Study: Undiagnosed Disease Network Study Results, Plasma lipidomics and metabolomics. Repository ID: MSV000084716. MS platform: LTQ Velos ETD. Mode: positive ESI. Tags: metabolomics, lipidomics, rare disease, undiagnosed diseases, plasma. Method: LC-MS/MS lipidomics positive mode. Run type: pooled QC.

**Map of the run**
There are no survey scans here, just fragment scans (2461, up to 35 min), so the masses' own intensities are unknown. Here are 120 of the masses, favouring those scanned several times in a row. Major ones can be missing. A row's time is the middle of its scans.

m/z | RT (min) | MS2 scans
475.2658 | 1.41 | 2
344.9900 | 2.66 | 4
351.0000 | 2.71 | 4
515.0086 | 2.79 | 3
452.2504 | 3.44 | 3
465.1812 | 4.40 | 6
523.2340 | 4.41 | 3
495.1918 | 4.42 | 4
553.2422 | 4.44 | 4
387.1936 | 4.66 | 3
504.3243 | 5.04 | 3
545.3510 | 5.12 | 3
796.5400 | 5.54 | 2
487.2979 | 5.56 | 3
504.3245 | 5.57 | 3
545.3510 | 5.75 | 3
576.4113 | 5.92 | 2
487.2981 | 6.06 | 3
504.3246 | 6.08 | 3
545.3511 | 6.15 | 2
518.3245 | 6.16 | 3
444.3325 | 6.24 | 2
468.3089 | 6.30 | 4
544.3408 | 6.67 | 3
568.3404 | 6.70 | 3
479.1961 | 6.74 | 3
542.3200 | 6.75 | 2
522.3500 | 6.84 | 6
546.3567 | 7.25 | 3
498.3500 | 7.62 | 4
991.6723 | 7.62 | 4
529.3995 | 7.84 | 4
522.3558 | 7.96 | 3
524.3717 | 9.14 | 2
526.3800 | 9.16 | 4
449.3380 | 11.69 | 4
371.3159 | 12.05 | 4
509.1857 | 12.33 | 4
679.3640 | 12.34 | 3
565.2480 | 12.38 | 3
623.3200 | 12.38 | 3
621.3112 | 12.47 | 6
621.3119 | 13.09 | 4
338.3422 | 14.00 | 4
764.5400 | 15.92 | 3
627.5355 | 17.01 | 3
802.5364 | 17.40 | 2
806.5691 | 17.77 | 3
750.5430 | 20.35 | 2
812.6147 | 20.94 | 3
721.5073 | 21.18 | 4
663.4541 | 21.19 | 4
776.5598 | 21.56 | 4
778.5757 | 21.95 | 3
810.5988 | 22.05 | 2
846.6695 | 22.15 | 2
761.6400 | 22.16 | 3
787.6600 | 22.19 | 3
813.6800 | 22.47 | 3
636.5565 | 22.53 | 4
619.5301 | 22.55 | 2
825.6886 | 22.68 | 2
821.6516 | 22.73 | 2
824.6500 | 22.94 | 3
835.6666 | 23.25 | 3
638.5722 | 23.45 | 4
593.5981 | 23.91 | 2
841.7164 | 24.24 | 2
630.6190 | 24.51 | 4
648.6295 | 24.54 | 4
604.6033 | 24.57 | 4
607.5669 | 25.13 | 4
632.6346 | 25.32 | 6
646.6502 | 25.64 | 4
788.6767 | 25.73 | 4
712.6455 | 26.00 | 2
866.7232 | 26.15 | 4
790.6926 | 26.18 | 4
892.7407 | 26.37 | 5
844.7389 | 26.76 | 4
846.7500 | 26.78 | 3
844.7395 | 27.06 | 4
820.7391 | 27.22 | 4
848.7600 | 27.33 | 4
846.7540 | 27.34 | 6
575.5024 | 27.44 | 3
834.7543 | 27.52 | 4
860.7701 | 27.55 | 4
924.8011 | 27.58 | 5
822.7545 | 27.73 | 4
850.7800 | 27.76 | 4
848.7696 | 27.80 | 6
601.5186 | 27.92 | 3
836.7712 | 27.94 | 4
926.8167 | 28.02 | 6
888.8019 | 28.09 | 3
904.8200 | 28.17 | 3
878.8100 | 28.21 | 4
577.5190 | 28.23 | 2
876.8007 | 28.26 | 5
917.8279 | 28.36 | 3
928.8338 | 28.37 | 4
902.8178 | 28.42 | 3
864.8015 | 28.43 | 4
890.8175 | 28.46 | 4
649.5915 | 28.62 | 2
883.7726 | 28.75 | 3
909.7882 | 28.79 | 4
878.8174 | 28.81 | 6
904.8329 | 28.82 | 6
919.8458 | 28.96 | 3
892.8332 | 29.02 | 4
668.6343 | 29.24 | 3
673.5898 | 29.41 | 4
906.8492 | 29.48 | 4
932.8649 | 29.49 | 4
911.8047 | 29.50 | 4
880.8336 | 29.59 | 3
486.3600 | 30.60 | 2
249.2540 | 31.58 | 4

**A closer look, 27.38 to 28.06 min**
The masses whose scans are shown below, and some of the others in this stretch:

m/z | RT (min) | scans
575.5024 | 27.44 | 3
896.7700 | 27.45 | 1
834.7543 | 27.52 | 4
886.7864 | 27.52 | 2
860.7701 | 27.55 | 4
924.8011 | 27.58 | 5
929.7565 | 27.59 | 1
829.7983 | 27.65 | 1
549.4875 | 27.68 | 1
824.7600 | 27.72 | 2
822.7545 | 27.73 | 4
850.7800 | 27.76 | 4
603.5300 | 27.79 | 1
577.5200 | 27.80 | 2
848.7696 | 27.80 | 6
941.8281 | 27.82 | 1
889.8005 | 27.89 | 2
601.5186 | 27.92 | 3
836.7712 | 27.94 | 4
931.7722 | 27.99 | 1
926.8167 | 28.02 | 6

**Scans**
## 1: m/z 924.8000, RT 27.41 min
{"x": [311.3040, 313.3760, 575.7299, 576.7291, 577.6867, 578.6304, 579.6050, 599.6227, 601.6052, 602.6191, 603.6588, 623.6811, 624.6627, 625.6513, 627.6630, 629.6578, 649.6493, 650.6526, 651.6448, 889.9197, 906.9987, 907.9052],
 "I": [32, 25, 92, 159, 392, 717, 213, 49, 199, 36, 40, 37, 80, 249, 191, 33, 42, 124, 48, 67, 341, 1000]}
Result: Tentative composition C59H106NO6+.

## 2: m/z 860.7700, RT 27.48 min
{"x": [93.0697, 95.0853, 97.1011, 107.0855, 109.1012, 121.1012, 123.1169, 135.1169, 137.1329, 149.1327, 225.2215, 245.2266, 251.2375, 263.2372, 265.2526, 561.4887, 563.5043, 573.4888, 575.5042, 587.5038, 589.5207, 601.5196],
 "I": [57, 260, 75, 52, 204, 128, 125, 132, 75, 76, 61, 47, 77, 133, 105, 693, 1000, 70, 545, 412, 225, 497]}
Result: Lipid: TG 51:3 (C54H98O6, [M+NH4]+).
Peak assignments:
  93.0697 C7H9+
  95.0853 C7H11+
  97.1011 C7H13+
  107.0855 C8H11+
  109.1012 C8H13+
  121.1012 C9H13+
  123.1169 C9H15+
  135.1169 C10H15+
  137.1329 C10H17+
  149.1327 C11H17+
  225.2215 C15H29O+
  245.2266 C18H29+
  251.2375 C17H31O+
  263.2372 C18H31O+
  265.2526 C18H33O+
  561.4887 C36H65O4+
  563.5043 C36H67O4+
  573.4888 C37H65O4+
  575.5042 C37H67O4+
  587.5038 C38H67O4+
  589.5207 C38H69O4+
  601.5196 C39H69O4+

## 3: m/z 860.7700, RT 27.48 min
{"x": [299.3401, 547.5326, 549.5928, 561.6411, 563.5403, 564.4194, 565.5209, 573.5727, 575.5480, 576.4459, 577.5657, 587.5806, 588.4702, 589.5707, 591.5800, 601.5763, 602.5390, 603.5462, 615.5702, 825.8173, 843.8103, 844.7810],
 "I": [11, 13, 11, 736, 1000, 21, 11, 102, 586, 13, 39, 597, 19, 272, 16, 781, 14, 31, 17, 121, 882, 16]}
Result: Tentative composition C54H102NO6+.

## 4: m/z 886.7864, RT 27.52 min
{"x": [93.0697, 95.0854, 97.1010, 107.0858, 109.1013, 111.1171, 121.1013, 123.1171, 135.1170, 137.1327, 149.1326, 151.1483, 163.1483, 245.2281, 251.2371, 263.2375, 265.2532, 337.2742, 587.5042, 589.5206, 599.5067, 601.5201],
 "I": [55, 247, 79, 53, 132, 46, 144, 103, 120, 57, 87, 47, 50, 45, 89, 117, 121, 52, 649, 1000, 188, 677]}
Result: [M+NH4]+ of TG 53:4, C56H100O6 (rule-based lipid annotation). Only the total of carbons and double bonds is known.
Peak assignments:
  93.0697 C7H9+
  95.0854 C7H11+
  97.1010 C7H13+
  107.0858 C8H11+
  109.1013 C8H13+
  111.1171 C8H15+
  121.1013 C9H13+
  123.1171 C9H15+
  135.1170 C10H15+
  137.1327 C10H17+
  149.1326 C11H17+
  151.1483 C11H19+
  163.1483 C12H19+
  251.2371 C17H31O+
  263.2375 C18H31O+
  265.2532 C18H33O+
  337.2742 C21H37O3+
  587.5042 C38H67O4+
  589.5206 C38H69O4+
  599.5067 C39H67O4+
  601.5201 C39H69O4+

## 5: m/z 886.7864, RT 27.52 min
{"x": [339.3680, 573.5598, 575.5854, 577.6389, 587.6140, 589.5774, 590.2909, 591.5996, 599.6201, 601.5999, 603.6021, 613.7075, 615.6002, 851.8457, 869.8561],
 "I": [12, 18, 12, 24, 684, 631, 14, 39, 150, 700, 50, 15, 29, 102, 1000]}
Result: The ion is C56H104NO6+. A better scan would help confirm this.

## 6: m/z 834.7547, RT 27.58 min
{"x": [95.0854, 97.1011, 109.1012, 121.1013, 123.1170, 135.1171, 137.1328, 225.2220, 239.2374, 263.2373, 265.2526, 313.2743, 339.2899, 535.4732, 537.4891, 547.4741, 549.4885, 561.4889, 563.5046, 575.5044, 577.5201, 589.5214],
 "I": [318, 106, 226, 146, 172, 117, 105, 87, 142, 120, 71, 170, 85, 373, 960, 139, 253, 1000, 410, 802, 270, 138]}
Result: Level 3: TG 49:2 | C52H96O6 | [M+NH4]+.
Peak assignments:
  95.0854 C7H11+
  97.1011 C7H13+
  109.1012 C8H13+
  121.1013 C9H13+
  123.1170 C9H15+
  135.1171 C10H15+
  137.1328 C10H17+
  225.2220 C15H29O+
  239.2374 C16H31O+
  263.2373 C18H31O+
  265.2526 C18H33O+
  313.2743 C19H37O3+
  339.2899 C21H39O3+
  535.4732 C34H63O4+
  537.4891 C34H65O4+
  547.4741 C35H63O4+
  549.4885 C35H65O4+
  561.4889 C36H65O4+
  563.5046 C36H67O4+
  575.5044 C37H67O4+
  577.5201 C37H69O4+
  589.5214 C38H69O4+

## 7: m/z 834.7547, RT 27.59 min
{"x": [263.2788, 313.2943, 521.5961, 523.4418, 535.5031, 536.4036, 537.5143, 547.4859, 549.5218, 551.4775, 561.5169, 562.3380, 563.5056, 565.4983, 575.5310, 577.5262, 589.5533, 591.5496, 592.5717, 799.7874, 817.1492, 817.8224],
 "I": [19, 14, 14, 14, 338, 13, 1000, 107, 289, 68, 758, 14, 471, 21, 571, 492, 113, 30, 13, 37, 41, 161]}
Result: The ion is C52H100NO6+. Estimated probability 0.92.
Peak assignments:
  563.5056 C36H67O4+
  575.5310 C37H69NO3+•
  589.5533 C39H73O3+

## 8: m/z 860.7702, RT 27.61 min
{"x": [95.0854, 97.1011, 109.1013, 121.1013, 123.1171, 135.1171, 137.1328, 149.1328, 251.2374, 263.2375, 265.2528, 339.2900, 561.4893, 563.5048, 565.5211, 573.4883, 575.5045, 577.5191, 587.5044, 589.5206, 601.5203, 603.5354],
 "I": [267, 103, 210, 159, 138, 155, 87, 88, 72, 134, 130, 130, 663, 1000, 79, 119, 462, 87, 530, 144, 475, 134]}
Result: Level 3: TG 51:3 | C54H98O6 | [M+NH4]+.
Peak assignments:
  95.0854 C7H11+
  97.1011 C7H13+
  109.1013 C8H13+
  121.1013 C9H13+
  123.1171 C9H15+
  135.1171 C10H15+
  137.1328 C10H17+
  149.1328 C11H17+
  251.2374 C17H31O+
  263.2375 C18H31O+
  265.2528 C18H33O+
  339.2900 C21H39O3+
  561.4893 C36H65O4+
  563.5048 C36H67O4+
  565.5211 C36H69O4+
  573.4883 C37H65O4+
  575.5045 C37H67O4+
  577.5191 C37H69O4+
  587.5044 C38H67O4+
  589.5206 C38H69O4+
  601.5203 C39H69O4+
  603.5354 C39H71O4+

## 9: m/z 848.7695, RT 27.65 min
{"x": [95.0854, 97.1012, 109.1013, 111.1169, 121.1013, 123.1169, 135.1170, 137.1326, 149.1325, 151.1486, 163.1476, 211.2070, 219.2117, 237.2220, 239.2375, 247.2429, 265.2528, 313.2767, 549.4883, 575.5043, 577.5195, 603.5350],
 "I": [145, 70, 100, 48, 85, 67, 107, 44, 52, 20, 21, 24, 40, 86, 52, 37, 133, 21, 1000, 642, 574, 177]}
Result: [M+NH4]+ of TG 50:2, C53H98O6 (rule-based lipid annotation).
Peak assignments:
  95.0854 C7H11+
  97.1012 C7H13+
  109.1013 C8H13+
  111.1169 C8H15+
  121.1013 C9H13+
  123.1169 C9H15+
  135.1170 C10H15+
  137.1326 C10H17+
  149.1325 C11H17+
  219.2117 C16H27+
  237.2220 C16H29O+
  239.2375 C16H31O+
  265.2528 C18H33O+
  549.4883 C35H65O4+
  575.5043 C37H67O4+
  577.5195 C37H69O4+
  603.5350 C39H71O4+

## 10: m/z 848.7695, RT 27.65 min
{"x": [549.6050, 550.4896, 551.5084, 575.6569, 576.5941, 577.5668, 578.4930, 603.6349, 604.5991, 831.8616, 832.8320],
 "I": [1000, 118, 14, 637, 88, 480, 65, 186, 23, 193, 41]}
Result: The ion is C53H102NO6+. A better scan would help confirm this.

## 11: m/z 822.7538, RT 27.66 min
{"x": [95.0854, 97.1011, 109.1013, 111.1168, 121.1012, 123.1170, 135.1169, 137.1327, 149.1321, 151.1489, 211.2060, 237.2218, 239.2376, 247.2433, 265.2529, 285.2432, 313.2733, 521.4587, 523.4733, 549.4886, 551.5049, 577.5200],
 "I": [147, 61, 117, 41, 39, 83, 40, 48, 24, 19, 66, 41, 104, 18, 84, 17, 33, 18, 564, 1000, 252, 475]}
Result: Lipid: TG 48:1 (C51H96O6, [M+NH4]+).
Peak assignments:
  95.0854 C7H11+
  97.1011 C7H13+
  109.1013 C8H13+
  111.1168 C8H15+
  123.1170 C9H15+
  135.1169 C10H15+
  137.1327 C10H17+
  211.2060 C14H27O+
  237.2218 C16H29O+
  239.2376 C16H31O+
  265.2529 C18H33O+
  523.4733 C33H63O4+
  549.4886 C35H65O4+
  551.5049 C35H67O4+
  577.5200 C37H69O4+

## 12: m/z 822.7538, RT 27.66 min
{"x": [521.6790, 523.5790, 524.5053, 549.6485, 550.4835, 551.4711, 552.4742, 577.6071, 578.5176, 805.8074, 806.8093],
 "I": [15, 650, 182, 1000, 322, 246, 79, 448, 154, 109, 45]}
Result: Tentative composition C51H100NO6+. Some main peaks are unassigned, so the spectrum may be mixed.

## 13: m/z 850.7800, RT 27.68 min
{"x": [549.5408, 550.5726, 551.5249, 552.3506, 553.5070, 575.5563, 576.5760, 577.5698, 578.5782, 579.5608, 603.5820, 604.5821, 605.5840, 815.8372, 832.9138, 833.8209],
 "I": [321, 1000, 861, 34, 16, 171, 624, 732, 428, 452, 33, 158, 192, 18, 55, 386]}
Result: Tentative composition C53H102NO6+. The selected precursor is its M+2 isotope peak.

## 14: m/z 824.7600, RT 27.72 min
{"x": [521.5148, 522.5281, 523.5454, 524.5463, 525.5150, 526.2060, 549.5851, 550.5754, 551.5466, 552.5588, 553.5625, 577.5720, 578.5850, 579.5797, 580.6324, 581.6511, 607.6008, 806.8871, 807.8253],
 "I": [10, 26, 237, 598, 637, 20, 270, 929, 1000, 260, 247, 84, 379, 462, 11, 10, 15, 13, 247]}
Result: Tentative composition C51H100NO6+. The selected precursor is its M+2 isotope peak.

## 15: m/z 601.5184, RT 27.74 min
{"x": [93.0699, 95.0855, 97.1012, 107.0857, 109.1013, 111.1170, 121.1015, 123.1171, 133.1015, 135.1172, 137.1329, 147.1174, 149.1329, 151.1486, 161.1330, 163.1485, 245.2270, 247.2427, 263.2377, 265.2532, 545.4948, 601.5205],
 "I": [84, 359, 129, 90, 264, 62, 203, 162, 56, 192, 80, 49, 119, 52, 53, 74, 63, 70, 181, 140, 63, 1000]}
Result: Likely formula C39H70O5 ([M+H-H2O]+, ion C39H69O4+). Estimated probability 0.85.
Peak assignments:
  93.0699 C7H9+
  95.0855 C7H11+
  97.1012 C7H13+
  107.0857 C8H11+
  109.1013 C8H13+
  111.1170 C8H15+
  121.1015 C9H13+
  123.1171 C9H15+
  133.1015 C10H13+
  135.1172 C10H15+
  137.1329 C10H17+
  147.1174 C11H15+
  149.1329 C11H17+
  151.1486 C11H19+
  161.1330 C12H17+
  163.1485 C12H19+
  245.2270 C18H29+
  247.2427 C18H31+
  263.2377 C18H31O+
  265.2532 C18H33O+
  545.4948 C36H65O3+ (loss of C3H4O)
  601.5205 precursor

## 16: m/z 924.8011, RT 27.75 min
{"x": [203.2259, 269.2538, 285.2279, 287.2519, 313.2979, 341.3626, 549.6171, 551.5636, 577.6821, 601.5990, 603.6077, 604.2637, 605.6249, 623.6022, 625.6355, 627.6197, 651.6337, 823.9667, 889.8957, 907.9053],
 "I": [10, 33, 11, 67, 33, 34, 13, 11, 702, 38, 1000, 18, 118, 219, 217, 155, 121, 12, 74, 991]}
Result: Tentative composition C59H106NO6+. Estimated probability 0.85.
Peak assignments:
  603.6077 C41H79O2+
  605.6249 C41H81O2+
  623.6022 C43H77NO+•
  651.6337 C45H81NO+•

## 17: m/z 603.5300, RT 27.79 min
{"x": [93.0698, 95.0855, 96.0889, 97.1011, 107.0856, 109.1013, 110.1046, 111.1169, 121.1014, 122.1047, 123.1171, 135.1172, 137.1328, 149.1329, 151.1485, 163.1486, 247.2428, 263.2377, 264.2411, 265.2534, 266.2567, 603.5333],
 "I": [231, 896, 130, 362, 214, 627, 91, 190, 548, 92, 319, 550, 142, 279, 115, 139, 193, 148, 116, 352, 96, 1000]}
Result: Formula candidates: C34H71N2O6+, score 0.59. If C34H71N2O6+: fragments: 265.2534 C18H33O+, 263.2377 C18H31O+, 247.2428 C18H31+, 163.1486 C12H19+, 151.1485 C11H19+, 149.1329 C11H17+, 137.1328 C10H17+, 135.1172 C10H15+, 123.1171 C9H15+, 121.1014 C9H13+, 111.1169 C8H15+, 109.1013 C8H13+, 107.0856 C8H11+, 97.1011 C7H13+, 95.0855 C7H11+, 93.0698 C7H9+. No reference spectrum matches.

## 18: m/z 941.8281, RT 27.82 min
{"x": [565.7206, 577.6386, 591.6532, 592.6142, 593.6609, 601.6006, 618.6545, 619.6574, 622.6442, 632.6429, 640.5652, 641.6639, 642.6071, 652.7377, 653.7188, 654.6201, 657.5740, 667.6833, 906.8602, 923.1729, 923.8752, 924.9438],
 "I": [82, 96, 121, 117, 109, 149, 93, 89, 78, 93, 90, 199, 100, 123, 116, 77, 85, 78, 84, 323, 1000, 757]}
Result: The ion is C59H109N2O6+. Another ion of the same compound would help confirm this.

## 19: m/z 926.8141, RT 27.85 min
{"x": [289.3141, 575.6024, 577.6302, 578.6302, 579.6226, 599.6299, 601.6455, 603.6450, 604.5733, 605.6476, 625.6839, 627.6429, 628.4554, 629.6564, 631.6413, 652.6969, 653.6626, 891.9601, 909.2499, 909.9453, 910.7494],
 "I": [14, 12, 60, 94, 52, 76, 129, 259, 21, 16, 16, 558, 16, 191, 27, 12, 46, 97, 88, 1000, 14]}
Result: The ion is C59H108NO6+. A better scan would help confirm this.

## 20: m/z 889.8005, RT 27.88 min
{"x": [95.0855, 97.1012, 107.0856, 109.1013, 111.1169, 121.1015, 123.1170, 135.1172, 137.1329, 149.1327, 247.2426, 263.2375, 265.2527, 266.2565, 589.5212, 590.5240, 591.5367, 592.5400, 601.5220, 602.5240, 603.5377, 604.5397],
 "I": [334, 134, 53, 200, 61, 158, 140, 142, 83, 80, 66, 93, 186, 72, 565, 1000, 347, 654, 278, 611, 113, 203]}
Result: Tentative composition C56H106NO6+. The selected precursor is its M+1 isotope peak. Estimated probability 0.75.

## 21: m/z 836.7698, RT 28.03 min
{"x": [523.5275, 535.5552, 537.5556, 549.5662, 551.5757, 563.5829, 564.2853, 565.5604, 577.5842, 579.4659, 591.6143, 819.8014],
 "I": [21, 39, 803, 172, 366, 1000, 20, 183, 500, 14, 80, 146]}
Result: Tentative composition C52H102NO6+. A better scan would help confirm this.

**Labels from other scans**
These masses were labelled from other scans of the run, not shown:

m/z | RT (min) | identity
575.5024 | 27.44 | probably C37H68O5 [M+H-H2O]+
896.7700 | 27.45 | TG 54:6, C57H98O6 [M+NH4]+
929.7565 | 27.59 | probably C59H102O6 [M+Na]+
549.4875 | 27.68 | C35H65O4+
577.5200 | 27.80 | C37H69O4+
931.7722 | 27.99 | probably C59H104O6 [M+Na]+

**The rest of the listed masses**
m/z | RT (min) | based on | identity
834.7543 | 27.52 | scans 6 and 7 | TG 49:2, C52H96O6 [M+NH4]+
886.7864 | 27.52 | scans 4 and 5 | TG 53:4, C56H100O6 [M+NH4]+
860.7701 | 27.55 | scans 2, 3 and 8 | TG 51:3, C54H98O6 [M+NH4]+
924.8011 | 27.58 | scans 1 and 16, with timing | probably [M+NH4]+ of the molecule that gives 929.7565 (C59H102O6)
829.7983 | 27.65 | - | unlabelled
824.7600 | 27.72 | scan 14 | perhaps an isotope peak of C51H100NO6+
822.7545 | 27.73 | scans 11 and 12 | TG 48:1, C51H96O6 [M+NH4]+
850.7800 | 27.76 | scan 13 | perhaps an isotope peak of C53H102NO6+
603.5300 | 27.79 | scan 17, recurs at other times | unlabelled (perhaps background, or a peak's tail)
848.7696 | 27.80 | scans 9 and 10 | TG 50:2, C53H98O6 [M+NH4]+
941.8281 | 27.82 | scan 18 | probably C59H109N2O6+
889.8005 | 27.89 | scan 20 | perhaps an isotope peak of C56H106NO6+
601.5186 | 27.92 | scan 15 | probably C39H70O5 [M+H-H2O]+
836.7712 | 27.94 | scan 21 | tentatively C52H102NO6+
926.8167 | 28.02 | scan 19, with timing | probably [M+NH4]+ of the molecule that gives 931.7722 (C59H104O6)

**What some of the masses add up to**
- At 27.59 min, 2 masses probably come from one molecule, C59H102O6: 929.7565 [M+Na]+ and 924.8011 [M+NH4]+.
- At 27.99 min, 2 masses probably come from one molecule, C59H104O6: 931.7722 [M+Na]+ and 926.8167 [M+NH4]+.